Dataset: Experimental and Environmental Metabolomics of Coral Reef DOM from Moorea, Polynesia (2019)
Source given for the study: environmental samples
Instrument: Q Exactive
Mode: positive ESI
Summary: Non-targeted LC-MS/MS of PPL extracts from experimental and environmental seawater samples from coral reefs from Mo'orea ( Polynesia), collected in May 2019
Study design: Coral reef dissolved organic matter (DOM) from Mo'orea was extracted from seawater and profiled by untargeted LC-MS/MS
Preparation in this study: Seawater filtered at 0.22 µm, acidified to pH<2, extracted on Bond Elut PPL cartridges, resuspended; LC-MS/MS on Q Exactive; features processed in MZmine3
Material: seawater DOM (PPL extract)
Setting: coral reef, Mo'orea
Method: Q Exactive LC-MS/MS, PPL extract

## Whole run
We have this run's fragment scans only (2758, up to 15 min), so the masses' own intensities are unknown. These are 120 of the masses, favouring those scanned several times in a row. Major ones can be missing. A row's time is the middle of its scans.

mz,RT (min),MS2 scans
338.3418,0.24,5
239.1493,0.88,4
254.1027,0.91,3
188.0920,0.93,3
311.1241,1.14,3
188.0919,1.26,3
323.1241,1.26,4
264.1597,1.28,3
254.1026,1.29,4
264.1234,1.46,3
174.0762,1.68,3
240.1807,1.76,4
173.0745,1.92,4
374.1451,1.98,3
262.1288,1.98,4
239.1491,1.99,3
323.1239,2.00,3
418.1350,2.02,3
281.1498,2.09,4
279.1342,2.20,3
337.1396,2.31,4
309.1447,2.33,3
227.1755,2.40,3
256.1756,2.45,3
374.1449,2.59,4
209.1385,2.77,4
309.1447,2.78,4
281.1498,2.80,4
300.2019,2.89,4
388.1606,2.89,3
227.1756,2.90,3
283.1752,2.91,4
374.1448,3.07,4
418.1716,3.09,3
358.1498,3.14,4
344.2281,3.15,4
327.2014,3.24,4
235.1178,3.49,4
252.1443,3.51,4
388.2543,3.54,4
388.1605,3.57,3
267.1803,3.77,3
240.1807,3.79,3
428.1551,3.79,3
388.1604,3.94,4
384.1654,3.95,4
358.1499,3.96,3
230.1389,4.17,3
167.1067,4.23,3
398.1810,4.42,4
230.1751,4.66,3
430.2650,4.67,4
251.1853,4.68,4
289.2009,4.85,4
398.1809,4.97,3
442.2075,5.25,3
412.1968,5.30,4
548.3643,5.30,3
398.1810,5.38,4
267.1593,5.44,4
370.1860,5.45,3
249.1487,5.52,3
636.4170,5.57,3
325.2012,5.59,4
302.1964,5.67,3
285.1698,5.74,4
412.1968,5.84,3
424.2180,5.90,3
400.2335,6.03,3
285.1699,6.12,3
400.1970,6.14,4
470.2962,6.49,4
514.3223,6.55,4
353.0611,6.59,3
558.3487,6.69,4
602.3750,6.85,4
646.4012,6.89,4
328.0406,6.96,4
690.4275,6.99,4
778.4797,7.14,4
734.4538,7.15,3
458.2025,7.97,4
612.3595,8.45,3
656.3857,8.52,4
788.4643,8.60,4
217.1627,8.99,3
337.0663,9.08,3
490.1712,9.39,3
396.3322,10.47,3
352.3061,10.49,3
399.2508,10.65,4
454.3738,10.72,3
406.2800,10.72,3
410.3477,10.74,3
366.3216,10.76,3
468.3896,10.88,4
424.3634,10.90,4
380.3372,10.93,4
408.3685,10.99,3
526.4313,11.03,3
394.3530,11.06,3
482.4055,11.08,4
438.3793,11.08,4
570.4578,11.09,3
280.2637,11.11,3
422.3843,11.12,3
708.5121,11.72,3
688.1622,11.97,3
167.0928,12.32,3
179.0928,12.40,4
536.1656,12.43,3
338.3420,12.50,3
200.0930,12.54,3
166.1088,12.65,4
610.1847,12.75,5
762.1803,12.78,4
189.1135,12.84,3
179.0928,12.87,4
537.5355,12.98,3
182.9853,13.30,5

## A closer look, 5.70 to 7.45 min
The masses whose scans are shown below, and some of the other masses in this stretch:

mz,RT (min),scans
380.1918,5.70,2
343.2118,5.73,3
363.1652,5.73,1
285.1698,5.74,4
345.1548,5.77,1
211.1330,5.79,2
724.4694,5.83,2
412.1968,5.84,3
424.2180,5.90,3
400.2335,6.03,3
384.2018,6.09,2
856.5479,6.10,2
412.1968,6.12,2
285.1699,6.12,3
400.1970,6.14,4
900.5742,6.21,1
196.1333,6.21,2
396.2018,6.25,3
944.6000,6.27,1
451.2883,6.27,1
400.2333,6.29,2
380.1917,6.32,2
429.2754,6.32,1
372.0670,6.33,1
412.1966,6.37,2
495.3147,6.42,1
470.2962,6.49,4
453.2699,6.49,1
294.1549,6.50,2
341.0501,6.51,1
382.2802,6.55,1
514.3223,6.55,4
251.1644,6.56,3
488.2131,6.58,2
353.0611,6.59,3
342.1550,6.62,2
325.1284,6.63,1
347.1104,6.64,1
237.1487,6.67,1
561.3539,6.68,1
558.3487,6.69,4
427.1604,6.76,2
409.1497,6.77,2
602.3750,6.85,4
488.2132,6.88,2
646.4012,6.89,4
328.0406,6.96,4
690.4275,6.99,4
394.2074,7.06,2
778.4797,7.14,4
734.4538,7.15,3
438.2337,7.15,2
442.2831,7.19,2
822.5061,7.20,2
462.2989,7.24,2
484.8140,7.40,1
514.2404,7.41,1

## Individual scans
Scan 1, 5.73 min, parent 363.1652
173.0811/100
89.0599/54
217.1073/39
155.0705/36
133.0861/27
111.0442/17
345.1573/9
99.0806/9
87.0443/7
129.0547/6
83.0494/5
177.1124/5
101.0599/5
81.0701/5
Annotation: [M+H]+ of C16H26O9; best candidate, uncertain: O=C(O)CCCCC(=O)OCCOCCOC(=O)CCCCC(=O)O. Class: Carboxylic acids and derivatives.
Peak assignments:
217.1073 C10H17O5+ (C6H10O4 lost)
177.1124 C8H17O4+ (C8H10O5 lost)
173.0811 C8H13O4+ (C8H14O5 lost)
155.0705 C8H11O3+
133.0861 C6H13O3+
129.0547 C6H9O3+
111.0442 C6H7O2+
101.0599 C5H9O2+
99.0806 C6H11O+
89.0599 C4H9O2+
87.0443 C4H7O2+
83.0494 C5H7O+
81.0701 C6H9+
Structure candidates for C16H26O9 [M+H]+, most likely first:
0.57 O=C(O)CCCCC(=O)OCCOCCOC(=O)CCCCC(=O)O
0.43 something else

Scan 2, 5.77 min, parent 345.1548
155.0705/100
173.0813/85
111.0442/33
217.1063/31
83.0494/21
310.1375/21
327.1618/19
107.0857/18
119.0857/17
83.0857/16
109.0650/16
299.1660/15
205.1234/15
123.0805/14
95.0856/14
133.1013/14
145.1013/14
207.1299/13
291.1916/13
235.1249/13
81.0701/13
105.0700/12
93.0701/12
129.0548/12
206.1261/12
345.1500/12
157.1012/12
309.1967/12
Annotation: Comes out with scan 1, and the two masses fit one molecule, C16H26O9, as [M+H]+ there and [M+H-H2O]+ here. So this ion is probably C16H25O8+.
Peak assignments:
217.1063 C10H17O5+ (C6H8O3 lost)
205.1234 C13H17O2+ (C3H8O6 lost)
173.0813 C8H13O4+ (C8H12O4 lost)
157.1012 C12H13+
155.0705 C8H11O3+ (C8H14O5 lost)
145.1013 C11H13+
133.1013 C10H13+
129.0548 C6H9O3+
123.0805 C8H11O+
119.0857 C9H11+
111.0442 C6H7O2+
109.0650 C7H9O+
107.0857 C8H11+
105.0700 C8H9+
95.0856 C7H11+
93.0701 C7H9+
83.0857 C6H11+
83.0494 C5H7O+
81.0701 C6H9+

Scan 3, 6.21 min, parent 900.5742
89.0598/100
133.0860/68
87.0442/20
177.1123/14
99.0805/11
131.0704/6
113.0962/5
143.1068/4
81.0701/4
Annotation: Best ion formula, uncertain: C40H86NO20+.
Peak assignments:
177.1123 C8H17O4+
143.1068 C8H15O2+
133.0860 C6H13O3+
131.0704 C6H11O3+
113.0962 C7H13O+
99.0805 C6H11O+
89.0598 C4H9O2+
87.0442 C4H7O2+

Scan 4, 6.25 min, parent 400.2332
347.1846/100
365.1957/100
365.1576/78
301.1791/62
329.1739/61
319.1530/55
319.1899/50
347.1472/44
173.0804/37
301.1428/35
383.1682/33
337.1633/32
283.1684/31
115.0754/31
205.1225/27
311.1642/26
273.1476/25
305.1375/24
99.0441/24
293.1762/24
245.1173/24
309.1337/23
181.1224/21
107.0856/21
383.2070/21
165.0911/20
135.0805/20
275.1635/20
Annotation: Ion C20H34NO7+, likely [M+NH4]+ of C20H30O7; structure open.
Peak assignments:
383.2070 C20H31O7+ (NH3 lost)
365.1957 C20H29O6+ (H2O + NH3 lost)
347.1846 C20H27O5+ (2 H2O + NH3 lost)
329.1739 C20H25O4+
319.1899 C19H27O4+
319.1530 C18H23O5+
311.1642 C20H23O3+
305.1375 C17H21O5+
301.1791 C19H25O3+
301.1428 C18H21O4+
293.1762 C17H25O4+ (C3H9NO3 lost)
283.1684 C19H23O2+
275.1635 C17H23O3+
273.1476 C17H21O3+
205.1225 C13H17O2+ (C7H17NO5 lost)
181.1224 C11H17O2+
173.0804 C8H13O4+
165.0911 C10H13O2+
135.0805 C9H11O+
115.0754 C6H11O2+
107.0856 C8H11+
99.0441 C5H7O2+

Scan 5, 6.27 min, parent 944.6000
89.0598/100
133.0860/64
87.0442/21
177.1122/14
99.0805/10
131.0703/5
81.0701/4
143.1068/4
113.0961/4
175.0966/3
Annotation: Best ion formula, uncertain: C42H90NO21+.
Peak assignments:
177.1122 C8H17O4+
133.0860 C6H13O3+
131.0703 C6H11O3+
99.0805 C6H11O+
89.0598 C4H9O2+
87.0442 C4H7O2+

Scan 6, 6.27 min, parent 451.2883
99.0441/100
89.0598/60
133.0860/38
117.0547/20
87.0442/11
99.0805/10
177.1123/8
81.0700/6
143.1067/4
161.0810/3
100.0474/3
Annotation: Low-mass fragments fit 133.0860 C6H13O3+, 117.0547 C5H9O3+, 99.0805 C6H11O+, 99.0441 C5H7O2+, 89.0598 C4H9O2+, 87.0442 C4H7O2+, 81.0700 C6H9+. Formula: undetermined. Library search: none.

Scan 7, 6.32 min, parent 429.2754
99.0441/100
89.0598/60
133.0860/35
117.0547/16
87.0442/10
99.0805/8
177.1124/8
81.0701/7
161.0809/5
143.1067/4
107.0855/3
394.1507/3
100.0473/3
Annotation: Low-mass fragments fit 133.0860 C6H13O3+, 117.0547 C5H9O3+, 99.0805 C6H11O+, 99.0441 C5H7O2+, 89.0598 C4H9O2+, 87.0442 C4H7O2+, 81.0701 C6H9+. Formula: undetermined. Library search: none.

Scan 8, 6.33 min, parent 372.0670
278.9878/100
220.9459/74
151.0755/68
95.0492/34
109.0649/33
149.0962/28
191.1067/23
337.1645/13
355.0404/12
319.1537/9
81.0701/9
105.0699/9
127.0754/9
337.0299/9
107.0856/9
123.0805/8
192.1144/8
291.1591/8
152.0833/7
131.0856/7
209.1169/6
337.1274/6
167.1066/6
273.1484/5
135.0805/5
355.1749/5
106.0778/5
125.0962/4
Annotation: Losses from the precursor: NH3 to 355.0404. Low-mass fragments fit 149.0962 C10H13O+, 135.0805 C9H11O+, 131.0856 C10H11+, 127.0754 C7H11O2+, 123.0805 C8H11O+, 109.0649 C7H9O+, 107.0856 C8H11+, 105.0699 C8H9+, 95.0492 C6H7O+, 81.0701 C6H9+. Tentative formulas, best first: C15H19NO6PS+, score 0.34. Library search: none.

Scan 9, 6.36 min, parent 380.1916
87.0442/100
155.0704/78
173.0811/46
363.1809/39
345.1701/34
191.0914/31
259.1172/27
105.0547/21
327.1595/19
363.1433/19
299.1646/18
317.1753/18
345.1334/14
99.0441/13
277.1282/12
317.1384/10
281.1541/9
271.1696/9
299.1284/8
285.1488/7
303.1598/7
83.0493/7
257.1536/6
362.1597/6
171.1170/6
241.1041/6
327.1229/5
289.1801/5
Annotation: [M+NH4]+ of C16H26O9; best candidate, uncertain: CC(O)CC(=O)OC(C)CC(=O)OC(C)CC(=O)OC(C)CC(=O)O. Class: Carboxylic acids and derivatives.
Peak assignments:
277.1282 C12H21O7+ (C4H9NO2 lost)
259.1172 C12H19O6+ (C4H11NO3 lost)
191.0914 C8H15O5+ (C8H15NO4 lost)
173.0811 C8H13O4+
171.1170 C13H15+
155.0704 C8H11O3+
105.0547 C4H9O3+
99.0441 C5H7O2+
87.0442 C4H7O2+
83.0493 C5H7O+
Structure candidates for C16H26O9 [M+NH4]+, most likely first:
0.67 CC(O)CC(=O)OC(C)CC(=O)OC(C)CC(=O)OC(C)CC(=O)O
0.33 something else

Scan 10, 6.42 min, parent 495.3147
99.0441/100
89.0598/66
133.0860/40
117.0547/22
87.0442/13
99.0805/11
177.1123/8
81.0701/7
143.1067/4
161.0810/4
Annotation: Low-mass fragments fit 133.0860 C6H13O3+, 117.0547 C5H9O3+, 99.0805 C6H11O+, 99.0441 C5H7O2+, 89.0598 C4H9O2+, 87.0442 C4H7O2+, 81.0701 C6H9+. Formula: undetermined. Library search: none.

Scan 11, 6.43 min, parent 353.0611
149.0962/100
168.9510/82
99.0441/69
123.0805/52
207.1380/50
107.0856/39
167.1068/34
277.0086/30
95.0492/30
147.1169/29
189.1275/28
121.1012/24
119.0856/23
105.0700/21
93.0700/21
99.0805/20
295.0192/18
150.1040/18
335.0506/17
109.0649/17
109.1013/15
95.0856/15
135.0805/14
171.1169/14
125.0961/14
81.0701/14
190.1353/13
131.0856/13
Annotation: Losses from the precursor: H2O to 335.0506. Low-mass fragments fit 149.0962 C10H13O+, 147.1169 C11H15+, 135.0805 C9H11O+, 131.0856 C10H11+, 125.0961 C8H13O+, 123.0805 C8H11O+, 121.1012 C9H13+, 119.0856 C9H11+, 109.1013 C8H13+, 109.0649 C7H9O+, 107.0856 C8H11+, 105.0700 C8H9+, 99.0805 C6H11O+, 99.0441 C5H7O2+, 95.0856 C7H11+, 95.0492 C6H7O+, 93.0700 C7H9+, 81.0701 C6H9+. Tentative formulas, best first: C16H18O5PS+, score 0.24; C18H18KO3S+, score 0.09. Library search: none.

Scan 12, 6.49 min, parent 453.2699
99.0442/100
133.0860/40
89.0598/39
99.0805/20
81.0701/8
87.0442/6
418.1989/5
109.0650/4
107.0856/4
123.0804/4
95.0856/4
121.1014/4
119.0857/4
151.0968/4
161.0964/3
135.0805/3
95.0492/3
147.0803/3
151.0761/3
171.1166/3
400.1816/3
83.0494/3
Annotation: Best ion formula, uncertain: C21H41O10+. This ion alone may not settle the call.
Peak assignments:
133.0860 C6H13O3+
109.0650 C7H9O+
107.0856 C8H11+
99.0805 C6H11O+
99.0442 C5H7O2+
89.0598 C4H9O2+
87.0442 C4H7O2+
81.0701 C6H9+

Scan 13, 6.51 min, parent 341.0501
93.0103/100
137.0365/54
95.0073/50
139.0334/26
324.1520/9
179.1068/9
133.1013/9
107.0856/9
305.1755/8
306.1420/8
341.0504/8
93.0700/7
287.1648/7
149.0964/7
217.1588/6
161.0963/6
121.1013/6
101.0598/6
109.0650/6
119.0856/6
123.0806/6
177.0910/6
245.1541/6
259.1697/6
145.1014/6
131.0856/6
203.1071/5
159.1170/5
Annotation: Low-mass fragments fit 133.1013 C10H13+, 131.0856 C10H11+, 123.0806 C8H11O+, 121.1013 C9H13+, 119.0856 C9H11+, 109.0650 C7H9O+, 107.0856 C8H11+, 101.0598 C5H9O2+, 93.0700 C7H9+. Formula: undetermined. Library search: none.

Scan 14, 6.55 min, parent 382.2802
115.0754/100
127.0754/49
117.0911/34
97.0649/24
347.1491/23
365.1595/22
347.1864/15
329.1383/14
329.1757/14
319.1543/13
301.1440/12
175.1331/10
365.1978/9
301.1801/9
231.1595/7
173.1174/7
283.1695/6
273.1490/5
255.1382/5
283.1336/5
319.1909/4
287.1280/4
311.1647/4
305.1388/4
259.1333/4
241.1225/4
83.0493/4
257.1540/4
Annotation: Ion C18H40NO7+, likely [M+NH4]+ of C18H36O7; structure open. This scan alone may not settle the call.
Peak assignments:
175.1331 C9H19O3+
173.1174 C9H17O3+
127.0754 C7H11O2+
117.0911 C6H13O2+
115.0754 C6H11O2+
97.0649 C6H9O+

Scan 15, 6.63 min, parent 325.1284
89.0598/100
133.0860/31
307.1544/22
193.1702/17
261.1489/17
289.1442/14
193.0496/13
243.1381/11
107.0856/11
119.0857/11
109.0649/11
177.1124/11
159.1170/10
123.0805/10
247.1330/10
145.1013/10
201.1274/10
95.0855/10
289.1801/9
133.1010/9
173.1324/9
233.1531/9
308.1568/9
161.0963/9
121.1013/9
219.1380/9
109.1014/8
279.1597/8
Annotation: Ion C16H21O7+, likely [M+H]+ of C16H20O7; structure open.
Peak assignments:
247.1330 C15H19O3+ (CH2O4 lost)
219.1380 C14H19O2+ (C2H2O5 lost)
201.1274 C14H17O+ (C2H4O6 lost)
193.0496 C10H9O4+ (C6H12O3 lost)
177.1124 C8H17O4+ (C8H4O3 lost)
173.1324 C13H17+ (C3H4O7 lost)
161.0963 C11H13O+ (C5H8O6 lost)
159.1170 C12H15+ (C4H6O7 lost)
145.1013 C11H13+ (C5H8O7 lost)
133.1010 C10H13+ (C6H8O7 lost)
133.0860 C6H13O3+ (C10H8O4 lost)
123.0805 C8H11O+
121.1013 C9H13+
119.0857 C9H11+
109.1014 C8H13+
109.0649 C7H9O+
107.0856 C8H11+
95.0855 C7H11+
89.0598 C4H9O2+

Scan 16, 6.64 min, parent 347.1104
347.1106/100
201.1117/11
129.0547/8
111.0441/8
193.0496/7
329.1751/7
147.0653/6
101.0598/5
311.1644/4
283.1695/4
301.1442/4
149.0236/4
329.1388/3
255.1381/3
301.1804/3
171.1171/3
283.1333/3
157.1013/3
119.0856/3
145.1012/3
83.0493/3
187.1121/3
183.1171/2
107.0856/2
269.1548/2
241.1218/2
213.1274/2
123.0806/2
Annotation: Comes out with scan 15, and together they fit one molecule, C16H20O7, as [M+H]+ there and [M+Na]+ here. The ion is then C16H20NaO7+.
Peak assignments:
347.1106 C16H20NaO7+ precursor
201.1117 C10H17O4+ (C6H3NaO3 lost)
193.0496 C10H9O4+ (C6H11NaO3 lost)
187.1121 C13H15O+ (C3H5NaO6 lost)
183.1171 C14H15+ (C2H5NaO7 lost)
171.1171 C13H15+ (C3H5NaO7 lost)
157.1013 C12H13+ (C4H7NaO7 lost)
149.0236 C8H5O3+ (C8H15NaO4 lost)
147.0653 C6H11O4+
145.1012 C11H13+
129.0547 C6H9O3+
123.0806 C8H11O+
119.0856 C9H11+
111.0441 C6H7O2+
107.0856 C8H11+
101.0598 C5H9O2+
83.0493 C5H7O+

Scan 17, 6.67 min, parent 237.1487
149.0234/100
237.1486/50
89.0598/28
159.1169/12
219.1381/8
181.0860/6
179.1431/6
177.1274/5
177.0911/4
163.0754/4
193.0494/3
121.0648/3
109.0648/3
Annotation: Ion C14H21O3+, likely [M+H]+ of C14H20O3; structure open. Some main peaks are unassigned, so the spectrum may be mixed.

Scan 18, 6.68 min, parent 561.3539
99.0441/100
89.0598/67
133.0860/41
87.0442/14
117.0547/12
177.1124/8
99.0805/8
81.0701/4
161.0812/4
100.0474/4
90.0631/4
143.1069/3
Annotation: Low-mass fragments fit 133.0860 C6H13O3+, 117.0547 C5H9O3+, 99.0805 C6H11O+, 99.0441 C5H7O2+, 89.0598 C4H9O2+, 87.0442 C4H7O2+. Tentative formulas, best first: C31H49N2O7+, score 0.41. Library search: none.

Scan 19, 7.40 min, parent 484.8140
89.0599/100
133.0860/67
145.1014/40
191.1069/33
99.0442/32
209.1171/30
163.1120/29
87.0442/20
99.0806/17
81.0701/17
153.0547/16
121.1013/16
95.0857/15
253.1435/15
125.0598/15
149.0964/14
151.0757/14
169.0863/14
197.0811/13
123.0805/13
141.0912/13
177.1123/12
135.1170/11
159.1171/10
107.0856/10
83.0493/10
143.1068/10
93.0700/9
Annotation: Low-mass fragments fit 163.1120 C11H15O+, 159.1171 C12H15+, 153.0547 C8H9O3+, 149.0964 C10H13O+, 145.1014 C11H13+, 143.1068 C8H15O2+, 141.0912 C8H13O2+, 135.1170 C10H15+, 133.0860 C6H13O3+, 125.0598 C7H9O2+, 123.0805 C8H11O+, 121.1013 C9H13+, 107.0856 C8H11+, 99.0806 C6H11O+, 99.0442 C5H7O2+, 95.0857 C7H11+, 93.0700 C7H9+, 89.0599 C4H9O2+, 87.0442 C4H7O2+, 83.0493 C5H7O+, 81.0701 C6H9+. Formula: undetermined. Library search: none.

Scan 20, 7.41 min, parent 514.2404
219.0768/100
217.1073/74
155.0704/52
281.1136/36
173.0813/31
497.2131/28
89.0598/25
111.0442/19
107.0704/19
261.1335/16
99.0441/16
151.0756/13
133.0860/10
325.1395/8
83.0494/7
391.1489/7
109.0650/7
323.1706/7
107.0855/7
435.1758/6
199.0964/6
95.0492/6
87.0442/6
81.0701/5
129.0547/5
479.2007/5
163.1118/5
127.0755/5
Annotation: Best ion formula, uncertain: C23H36N3O10+.
Peak assignments:
497.2131 C23H33N2O10+ (NH3 lost)
479.2007 C23H31N2O9+ (H2O + NH3 lost)
435.1758 C21H27N2O8+
325.1395 C15H21N2O6+ (C8H15NO4 lost)
323.1706 C14H27O8+ (C9H9N3O2 lost)
281.1136 C13H17N2O5+
261.1335 C12H21O6+
219.0768 C11H11N2O3+
217.1073 C10H17O5+
199.0964 C10H15O4+
173.0813 C8H13O4+
163.1118 C11H15O+
155.0704 C8H11O3+
151.0756 C9H11O2+
133.0860 C6H13O3+
129.0547 C6H9O3+
127.0755 C7H11O2+
111.0442 C6H7O2+
109.0650 C7H9O+
107.0855 C8H11+
107.0704 C4H11O3+
99.0441 C5H7O2+
95.0492 C6H7O+
89.0598 C4H9O2+
87.0442 C4H7O2+
83.0494 C5H7O+
81.0701 C6H9+

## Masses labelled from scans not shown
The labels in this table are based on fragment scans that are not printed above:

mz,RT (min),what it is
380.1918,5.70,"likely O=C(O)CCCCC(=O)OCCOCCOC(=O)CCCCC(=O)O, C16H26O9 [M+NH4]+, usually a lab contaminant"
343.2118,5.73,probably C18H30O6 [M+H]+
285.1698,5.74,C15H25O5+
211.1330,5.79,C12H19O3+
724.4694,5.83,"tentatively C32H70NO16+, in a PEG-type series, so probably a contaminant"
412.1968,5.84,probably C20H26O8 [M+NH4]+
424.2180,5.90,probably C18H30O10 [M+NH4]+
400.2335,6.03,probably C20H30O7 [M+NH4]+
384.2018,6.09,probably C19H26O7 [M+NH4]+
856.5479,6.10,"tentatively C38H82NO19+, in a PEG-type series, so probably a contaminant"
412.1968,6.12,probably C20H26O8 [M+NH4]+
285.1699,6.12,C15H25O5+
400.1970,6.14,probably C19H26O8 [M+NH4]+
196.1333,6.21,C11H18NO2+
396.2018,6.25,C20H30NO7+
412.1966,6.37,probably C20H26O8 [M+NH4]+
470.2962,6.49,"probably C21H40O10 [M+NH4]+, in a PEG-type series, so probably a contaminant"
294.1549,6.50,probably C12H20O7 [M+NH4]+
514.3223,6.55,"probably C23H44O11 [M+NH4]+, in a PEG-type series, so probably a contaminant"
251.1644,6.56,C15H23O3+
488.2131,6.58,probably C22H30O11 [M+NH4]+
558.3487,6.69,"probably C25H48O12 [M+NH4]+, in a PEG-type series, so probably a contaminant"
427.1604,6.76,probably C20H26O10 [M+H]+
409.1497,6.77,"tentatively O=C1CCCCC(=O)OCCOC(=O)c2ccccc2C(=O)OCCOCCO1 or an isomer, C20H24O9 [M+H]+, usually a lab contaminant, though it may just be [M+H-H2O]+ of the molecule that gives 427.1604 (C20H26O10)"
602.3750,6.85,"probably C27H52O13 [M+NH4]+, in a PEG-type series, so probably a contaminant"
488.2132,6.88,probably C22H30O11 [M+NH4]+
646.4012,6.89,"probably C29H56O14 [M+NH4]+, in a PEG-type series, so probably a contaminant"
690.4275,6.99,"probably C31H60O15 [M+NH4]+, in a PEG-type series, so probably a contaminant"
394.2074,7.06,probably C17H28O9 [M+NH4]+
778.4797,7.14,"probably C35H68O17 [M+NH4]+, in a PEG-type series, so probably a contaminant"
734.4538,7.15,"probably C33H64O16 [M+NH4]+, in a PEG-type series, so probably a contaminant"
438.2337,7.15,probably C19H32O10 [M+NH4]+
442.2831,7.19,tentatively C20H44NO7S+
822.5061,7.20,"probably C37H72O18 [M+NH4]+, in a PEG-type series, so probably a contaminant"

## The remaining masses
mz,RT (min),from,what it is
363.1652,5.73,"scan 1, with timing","probably [M+H]+ of the molecule that gives 380.1918 (likely O=C(O)CCCCC(=O)OCCOCCOC(=O)CCCCC(=O)O), usually a lab contaminant"
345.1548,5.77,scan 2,tentatively C16H25O8+
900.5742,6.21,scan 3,"tentatively C40H86NO20+, in a PEG-type series, so probably a contaminant"
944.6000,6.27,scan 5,"tentatively C42H90NO21+, in a PEG-type series, so probably a contaminant"
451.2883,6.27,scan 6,unassigned
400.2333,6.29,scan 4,probably C20H30O7 [M+NH4]+
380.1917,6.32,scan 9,"tentatively CC(O)CC(=O)OC(C)CC(=O)OC(C)CC(=O)OC(C)CC(=O)O, C16H26O9 [M+NH4]+"
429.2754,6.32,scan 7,unassigned
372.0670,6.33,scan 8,unassigned
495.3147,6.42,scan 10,unassigned
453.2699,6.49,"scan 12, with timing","probably [M+H]+ of the molecule that gives 470.2962 (C21H40O10), in a PEG-type series, so probably a contaminant"
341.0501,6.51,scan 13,unassigned
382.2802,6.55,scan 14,probably C18H36O7 [M+NH4]+
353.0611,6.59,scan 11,unassigned
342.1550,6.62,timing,probably [M+NH4]+ of the molecule that gives 325.1284 (C16H20O7)
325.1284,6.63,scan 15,probably C16H20O7 [M+H]+
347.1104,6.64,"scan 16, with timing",probably [M+Na]+ of the molecule that gives 325.1284 (C16H20O7)
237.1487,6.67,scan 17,probably C14H20O3 [M+H]+ (the spectrum may be mixed)
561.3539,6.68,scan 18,unassigned
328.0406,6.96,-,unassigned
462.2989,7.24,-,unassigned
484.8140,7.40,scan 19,unassigned
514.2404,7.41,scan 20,tentatively C23H36N3O10+

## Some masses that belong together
- At 5.70 min, 2 masses probably come from one molecule, likely O=C(O)CCCCC(=O)OCCOCCOC(=O)CCCCC(=O)O (C16H26O9), usually a lab contaminant: 380.1918 [M+NH4]+ and 363.1652 [M+H]+.
- At 6.49 min, 2 masses probably come from one molecule, C21H40O10, in a PEG-type series, so probably a contaminant: 470.2962 [M+NH4]+ and 453.2699 [M+H]+.
- At 6.63 min, 3 masses probably come from one molecule, C16H20O7: 325.1284 [M+H]+, 347.1104 [M+Na]+ and 342.1550 [M+NH4]+.